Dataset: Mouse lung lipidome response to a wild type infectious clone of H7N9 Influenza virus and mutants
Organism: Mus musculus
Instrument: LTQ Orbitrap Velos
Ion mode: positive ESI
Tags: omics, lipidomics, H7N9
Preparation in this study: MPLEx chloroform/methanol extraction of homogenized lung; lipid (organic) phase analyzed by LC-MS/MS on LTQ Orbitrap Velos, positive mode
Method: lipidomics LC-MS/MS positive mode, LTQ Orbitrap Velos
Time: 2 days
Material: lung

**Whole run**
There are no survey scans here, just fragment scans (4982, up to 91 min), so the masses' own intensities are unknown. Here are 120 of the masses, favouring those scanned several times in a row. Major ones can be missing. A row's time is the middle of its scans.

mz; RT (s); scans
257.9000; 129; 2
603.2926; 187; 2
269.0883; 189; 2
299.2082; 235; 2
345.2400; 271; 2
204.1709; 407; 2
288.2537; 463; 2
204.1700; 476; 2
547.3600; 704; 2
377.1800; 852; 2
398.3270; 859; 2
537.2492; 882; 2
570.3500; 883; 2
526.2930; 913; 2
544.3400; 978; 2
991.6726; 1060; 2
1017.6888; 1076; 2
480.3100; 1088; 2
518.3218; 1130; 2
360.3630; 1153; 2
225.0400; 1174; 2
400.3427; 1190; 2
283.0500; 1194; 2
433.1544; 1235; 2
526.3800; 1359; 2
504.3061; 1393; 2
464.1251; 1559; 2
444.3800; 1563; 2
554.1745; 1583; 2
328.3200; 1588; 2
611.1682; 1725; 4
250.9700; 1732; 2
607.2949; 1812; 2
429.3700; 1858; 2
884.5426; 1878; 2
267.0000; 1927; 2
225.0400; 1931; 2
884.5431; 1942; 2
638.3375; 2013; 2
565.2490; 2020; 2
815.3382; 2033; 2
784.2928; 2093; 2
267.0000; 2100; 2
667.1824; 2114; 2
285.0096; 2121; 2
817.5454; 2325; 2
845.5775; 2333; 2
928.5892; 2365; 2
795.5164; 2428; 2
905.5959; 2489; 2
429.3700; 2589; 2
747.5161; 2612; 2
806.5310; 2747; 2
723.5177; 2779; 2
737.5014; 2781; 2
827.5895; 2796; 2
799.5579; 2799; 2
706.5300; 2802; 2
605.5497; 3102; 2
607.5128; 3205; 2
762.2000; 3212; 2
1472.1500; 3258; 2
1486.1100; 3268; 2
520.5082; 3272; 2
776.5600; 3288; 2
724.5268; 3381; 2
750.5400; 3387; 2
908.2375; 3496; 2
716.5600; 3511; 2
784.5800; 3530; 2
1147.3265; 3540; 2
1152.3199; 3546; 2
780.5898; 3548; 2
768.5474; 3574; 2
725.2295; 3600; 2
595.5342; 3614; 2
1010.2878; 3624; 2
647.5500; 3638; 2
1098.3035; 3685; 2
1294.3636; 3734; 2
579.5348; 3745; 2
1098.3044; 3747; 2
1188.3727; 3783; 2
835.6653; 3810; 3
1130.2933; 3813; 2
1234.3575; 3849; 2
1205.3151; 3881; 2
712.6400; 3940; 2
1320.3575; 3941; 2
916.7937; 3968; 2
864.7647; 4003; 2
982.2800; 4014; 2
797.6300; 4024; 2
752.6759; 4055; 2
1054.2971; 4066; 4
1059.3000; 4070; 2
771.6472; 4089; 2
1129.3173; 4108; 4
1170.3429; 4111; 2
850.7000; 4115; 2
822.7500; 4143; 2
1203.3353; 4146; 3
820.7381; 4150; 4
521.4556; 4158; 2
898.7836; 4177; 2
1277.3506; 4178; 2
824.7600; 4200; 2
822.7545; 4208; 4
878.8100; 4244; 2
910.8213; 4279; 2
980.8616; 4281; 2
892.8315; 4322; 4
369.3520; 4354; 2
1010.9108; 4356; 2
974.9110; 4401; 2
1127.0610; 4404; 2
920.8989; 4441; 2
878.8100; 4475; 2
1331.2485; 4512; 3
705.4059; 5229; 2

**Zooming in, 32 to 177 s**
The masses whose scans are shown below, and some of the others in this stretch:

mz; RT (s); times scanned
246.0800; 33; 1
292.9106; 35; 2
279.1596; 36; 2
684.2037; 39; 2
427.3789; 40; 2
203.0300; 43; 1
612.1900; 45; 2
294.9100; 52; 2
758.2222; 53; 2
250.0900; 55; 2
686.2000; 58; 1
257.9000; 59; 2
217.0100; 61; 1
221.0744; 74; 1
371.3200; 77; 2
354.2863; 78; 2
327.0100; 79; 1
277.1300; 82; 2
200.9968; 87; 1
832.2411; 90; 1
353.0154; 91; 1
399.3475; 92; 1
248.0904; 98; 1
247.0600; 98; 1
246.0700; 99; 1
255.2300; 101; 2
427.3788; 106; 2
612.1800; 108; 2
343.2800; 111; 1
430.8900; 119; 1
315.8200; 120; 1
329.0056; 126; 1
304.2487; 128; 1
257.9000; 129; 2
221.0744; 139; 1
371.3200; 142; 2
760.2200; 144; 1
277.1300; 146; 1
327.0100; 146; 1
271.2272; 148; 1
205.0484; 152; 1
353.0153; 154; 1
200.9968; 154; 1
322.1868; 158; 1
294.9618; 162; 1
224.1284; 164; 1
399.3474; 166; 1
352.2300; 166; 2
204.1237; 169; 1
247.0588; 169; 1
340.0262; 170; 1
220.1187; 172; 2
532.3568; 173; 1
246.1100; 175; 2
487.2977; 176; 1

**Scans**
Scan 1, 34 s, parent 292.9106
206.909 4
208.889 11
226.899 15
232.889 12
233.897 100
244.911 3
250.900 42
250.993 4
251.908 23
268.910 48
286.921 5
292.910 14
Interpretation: Likely inorganic or metal-containing ion.

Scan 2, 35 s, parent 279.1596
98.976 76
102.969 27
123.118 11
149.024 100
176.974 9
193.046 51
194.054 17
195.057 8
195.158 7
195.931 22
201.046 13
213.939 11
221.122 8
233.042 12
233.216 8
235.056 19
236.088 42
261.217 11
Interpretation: Composition C16H23O4+; not identified further. This scan alone may not settle the call.

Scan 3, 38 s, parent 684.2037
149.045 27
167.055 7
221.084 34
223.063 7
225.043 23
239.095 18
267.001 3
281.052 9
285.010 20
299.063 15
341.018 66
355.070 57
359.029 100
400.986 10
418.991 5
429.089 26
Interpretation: Likely siloxane background ion.

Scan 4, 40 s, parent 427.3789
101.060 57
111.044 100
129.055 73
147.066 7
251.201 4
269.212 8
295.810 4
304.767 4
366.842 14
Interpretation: Ion C26H51O4+, likely [M+H]+ of C26H50O4; structure open. Class: Fatty Acyls.
Assigned peaks: 269.212 = C16H29O3+ | 147.066 = C6H11O4+ | 129.055 = C6H9O3+ | 111.044 = C6H7O2+ | 101.060 = C5H9O2+
Candidates for C26H50O4 [M+H]+, with the chance of each: bis(8-methylnonyl) hexanedioate, CC(C)CCCCCCCOC(=O)CCCCC(=O)OCCCCCCCC(C)C: 21% | didecyl hexanedioate, CCCCCCCCCCOC(=O)CCCCC(=O)OCCCCCCCCCC: 8% | bis(5-methyl-2-propan-2-ylhexyl) hexanedioate, CC(C)CCC(COC(=O)CCCCC(=O)OCC(CCC(C)C)C(C)C)C(C)C: 3% | other: 68%

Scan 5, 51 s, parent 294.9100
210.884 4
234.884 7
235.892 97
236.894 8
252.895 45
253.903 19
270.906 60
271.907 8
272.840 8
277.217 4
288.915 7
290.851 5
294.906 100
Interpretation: Likely inorganic or metal-containing ion.

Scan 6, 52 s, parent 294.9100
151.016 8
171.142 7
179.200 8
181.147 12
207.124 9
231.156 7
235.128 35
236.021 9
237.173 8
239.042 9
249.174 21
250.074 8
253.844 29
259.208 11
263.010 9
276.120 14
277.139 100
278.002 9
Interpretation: Likely inorganic or metal-containing ion. This scan alone may not settle the call.

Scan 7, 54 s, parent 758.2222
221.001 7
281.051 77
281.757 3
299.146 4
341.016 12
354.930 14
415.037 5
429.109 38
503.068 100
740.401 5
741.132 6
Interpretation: Likely siloxane background ion. This scan alone may not settle the call.

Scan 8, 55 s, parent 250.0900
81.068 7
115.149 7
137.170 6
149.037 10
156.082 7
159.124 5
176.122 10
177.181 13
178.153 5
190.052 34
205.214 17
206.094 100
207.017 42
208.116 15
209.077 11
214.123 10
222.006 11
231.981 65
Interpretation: Unassigned.

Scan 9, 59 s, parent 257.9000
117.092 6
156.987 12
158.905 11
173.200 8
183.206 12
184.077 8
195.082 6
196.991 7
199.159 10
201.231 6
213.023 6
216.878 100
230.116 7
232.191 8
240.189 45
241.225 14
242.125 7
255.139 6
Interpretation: Likely inorganic or metal-containing ion. This scan alone may not settle the call.

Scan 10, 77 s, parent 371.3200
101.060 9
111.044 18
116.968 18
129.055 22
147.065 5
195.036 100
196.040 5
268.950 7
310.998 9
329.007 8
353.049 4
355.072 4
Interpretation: By mass alone: 129.055 C6H9O3+, 111.044 C6H7O2+, 101.060 C5H9O2+.

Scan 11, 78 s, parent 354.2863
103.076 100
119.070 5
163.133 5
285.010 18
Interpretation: Tentative composition C17H40NO6+. Class: Organooxygen compounds.
Assigned peaks: 163.133 = C8H19O3+ | 119.070 = C5H11O3+ | 103.076 = C5H11O2+
Candidates for C17H36O6 [M+NH4]+, with the chance of each: CCCCOCCOCCOCOCCOCCOCCCC: 50% | other: 50%

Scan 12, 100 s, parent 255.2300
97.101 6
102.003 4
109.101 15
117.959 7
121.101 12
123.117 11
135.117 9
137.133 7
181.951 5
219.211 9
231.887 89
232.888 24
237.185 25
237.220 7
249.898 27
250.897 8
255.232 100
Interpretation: By mass alone: 137.133 C10H17+, 109.101 C8H13+.

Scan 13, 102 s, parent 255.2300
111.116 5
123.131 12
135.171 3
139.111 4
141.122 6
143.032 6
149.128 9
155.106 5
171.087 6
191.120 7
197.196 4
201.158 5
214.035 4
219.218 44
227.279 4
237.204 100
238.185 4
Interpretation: By mass alone: 111.116 C8H15+.

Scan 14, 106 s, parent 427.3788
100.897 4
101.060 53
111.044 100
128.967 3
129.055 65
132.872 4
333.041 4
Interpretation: Ion C26H51O4+, likely [M+H]+ of C26H50O4; structure open. Class: Fatty Acyls.
Assigned peaks: 129.055 = C6H9O3+ | 111.044 = C6H7O2+ | 101.060 = C5H9O2+
Candidates for C26H50O4 [M+H]+, with the chance of each: bis(8-methylnonyl) hexanedioate, CC(C)CCCCCCCOC(=O)CCCCC(=O)OCCCCCCCC(C)C: 21% | didecyl hexanedioate, CCCCCCCCCCOC(=O)CCCCC(=O)OCCCCCCCCCC: 8% | bis(5-methyl-2-propan-2-ylhexyl) hexanedioate, CC(C)CCC(COC(=O)CCCCC(=O)OCC(CCC(C)C)C(C)C)C(C)C: 3% | other: 68%

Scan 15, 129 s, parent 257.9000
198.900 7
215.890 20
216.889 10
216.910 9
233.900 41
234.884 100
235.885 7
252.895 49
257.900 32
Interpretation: Likely inorganic or metal-containing ion.

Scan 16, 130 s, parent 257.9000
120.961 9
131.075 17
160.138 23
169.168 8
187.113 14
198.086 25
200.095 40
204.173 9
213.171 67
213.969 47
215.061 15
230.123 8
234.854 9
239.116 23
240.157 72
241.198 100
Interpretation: Likely inorganic or metal-containing ion. This scan alone may not settle the call.

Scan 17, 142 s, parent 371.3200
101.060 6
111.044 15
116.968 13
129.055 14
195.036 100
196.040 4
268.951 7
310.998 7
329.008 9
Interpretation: By mass alone: 129.055 C6H9O3+, 101.060 C5H9O2+.

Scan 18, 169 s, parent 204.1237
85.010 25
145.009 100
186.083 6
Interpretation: Tentative composition C9H18NO4+. This scan alone may not settle the call. Some main peaks are unassigned, so the spectrum may be mixed.

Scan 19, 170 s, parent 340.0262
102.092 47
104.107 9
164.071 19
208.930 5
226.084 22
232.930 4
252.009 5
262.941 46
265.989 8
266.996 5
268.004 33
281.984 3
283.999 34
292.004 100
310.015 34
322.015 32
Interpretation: Mass differences fit H2O to 322.015. By mass alone: 104.107 C5H14NO+, 102.092 C5H12NO+.

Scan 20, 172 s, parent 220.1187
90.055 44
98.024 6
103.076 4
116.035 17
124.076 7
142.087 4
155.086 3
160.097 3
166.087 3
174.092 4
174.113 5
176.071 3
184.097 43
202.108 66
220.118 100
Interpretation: C9H17NO5, seen as [M+H]+. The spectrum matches pantothenic acid, CC(C)(CO)C(O)C(=O)NCCC(=O)O (MSI level 2). Belongs to Organic oxygen compounds > Organooxygen compounds.
Assigned peaks: 220.118 = C9H18NO5+ precursor | 202.108 = C9H16NO4+ (H2O lost) | 184.097 = C9H14NO3+ (2 H2O lost) | 174.113 = C8H16NO3+ (CH2O2 lost) | 166.087 = C9H12NO2+ (3 H2O lost) | 160.097 = C7H14NO3+ (piece *CNC(=O)C(O)C(C)(C)CO) | 142.087 = C7H12NO2+ (C2H6O3 lost) | 124.076 = C7H10NO+ | 116.035 = C4H6NO3+ (piece *C(=O)NCCC(=O)O) | 103.076 = C5H11O2+ (piece *C(O)C(C)(C)CO) | 98.024 = C4H4NO2+ | 90.055 = C3H8NO2+

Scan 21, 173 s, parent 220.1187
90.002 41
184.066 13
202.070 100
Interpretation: Composition C9H18NO5+; not identified further. This scan alone may not settle the call. Some main peaks are unassigned, so the spectrum may be mixed.

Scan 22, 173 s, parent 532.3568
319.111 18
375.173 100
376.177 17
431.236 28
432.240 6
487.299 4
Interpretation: Candidate ion formulas, none certain: C38H46NO+, score 0.67; C30H50N3O3S+, score 0.12. The first would be C38H45NO as [M+H]+. If C38H46NO+: assigned product ions: 431.236 C32H31O+, 375.173 C28H23O+, 319.111 C24H15O+.

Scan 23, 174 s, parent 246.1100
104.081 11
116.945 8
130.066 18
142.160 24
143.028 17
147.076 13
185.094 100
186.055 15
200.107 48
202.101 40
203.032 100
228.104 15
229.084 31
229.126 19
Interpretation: Tentative composition C12H17NNaO3+.

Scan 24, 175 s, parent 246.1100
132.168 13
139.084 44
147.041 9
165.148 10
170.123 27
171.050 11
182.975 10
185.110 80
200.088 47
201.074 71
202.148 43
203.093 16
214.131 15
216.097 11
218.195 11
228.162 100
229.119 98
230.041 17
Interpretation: Tentative composition C12H17NNaO3+. Another ion of the same compound would help confirm this. Some main peaks are unassigned, so the spectrum may be mixed.

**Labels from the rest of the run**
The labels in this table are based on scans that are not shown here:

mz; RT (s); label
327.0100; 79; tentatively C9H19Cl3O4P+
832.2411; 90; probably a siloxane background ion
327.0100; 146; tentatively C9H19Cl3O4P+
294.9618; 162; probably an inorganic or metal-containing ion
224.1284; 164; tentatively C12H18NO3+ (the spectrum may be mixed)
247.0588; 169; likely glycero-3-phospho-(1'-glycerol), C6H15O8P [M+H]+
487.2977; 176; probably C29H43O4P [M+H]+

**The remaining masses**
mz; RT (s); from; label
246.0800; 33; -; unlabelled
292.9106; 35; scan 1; probably an inorganic or metal-containing ion
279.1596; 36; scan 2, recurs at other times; probably C16H23O4+ (perhaps background, or a peak's tail)
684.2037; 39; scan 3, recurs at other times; probably a siloxane background ion (perhaps background, or a peak's tail)
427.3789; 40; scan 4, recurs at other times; probably C26H50O4 [M+H]+ (perhaps background, or a peak's tail)
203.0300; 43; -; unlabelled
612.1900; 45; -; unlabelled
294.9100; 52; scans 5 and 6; probably an inorganic or metal-containing ion
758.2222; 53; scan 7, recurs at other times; probably a siloxane background ion (perhaps background, or a peak's tail)
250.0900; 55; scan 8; unlabelled
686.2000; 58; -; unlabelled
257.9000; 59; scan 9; probably an inorganic or metal-containing ion
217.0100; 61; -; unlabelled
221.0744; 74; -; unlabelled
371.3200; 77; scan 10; unlabelled
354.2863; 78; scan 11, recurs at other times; tentatively C17H40NO6+ (perhaps background, or a peak's tail)
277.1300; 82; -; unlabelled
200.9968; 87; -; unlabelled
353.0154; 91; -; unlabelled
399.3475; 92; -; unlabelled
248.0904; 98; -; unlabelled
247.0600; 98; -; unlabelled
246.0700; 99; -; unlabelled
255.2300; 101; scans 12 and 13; unlabelled
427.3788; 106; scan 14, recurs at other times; probably C26H50O4 [M+H]+ (perhaps background, or a peak's tail)
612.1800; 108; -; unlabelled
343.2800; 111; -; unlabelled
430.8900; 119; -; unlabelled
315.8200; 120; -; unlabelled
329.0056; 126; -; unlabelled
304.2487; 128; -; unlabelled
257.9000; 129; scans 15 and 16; probably an inorganic or metal-containing ion
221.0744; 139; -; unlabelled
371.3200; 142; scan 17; unlabelled
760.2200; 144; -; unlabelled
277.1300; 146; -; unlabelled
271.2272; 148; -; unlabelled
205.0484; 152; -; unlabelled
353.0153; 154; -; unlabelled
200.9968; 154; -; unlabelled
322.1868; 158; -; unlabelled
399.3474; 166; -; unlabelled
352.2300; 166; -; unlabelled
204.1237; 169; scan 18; tentatively C9H18NO4+ (the spectrum may be mixed)
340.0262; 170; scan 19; unlabelled
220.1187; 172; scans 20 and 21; putatively pantothenic acid, C9H17NO5 [M+H]+
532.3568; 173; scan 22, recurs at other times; unlabelled (perhaps background, or a peak's tail)
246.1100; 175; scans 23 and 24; tentatively C12H17NNaO3+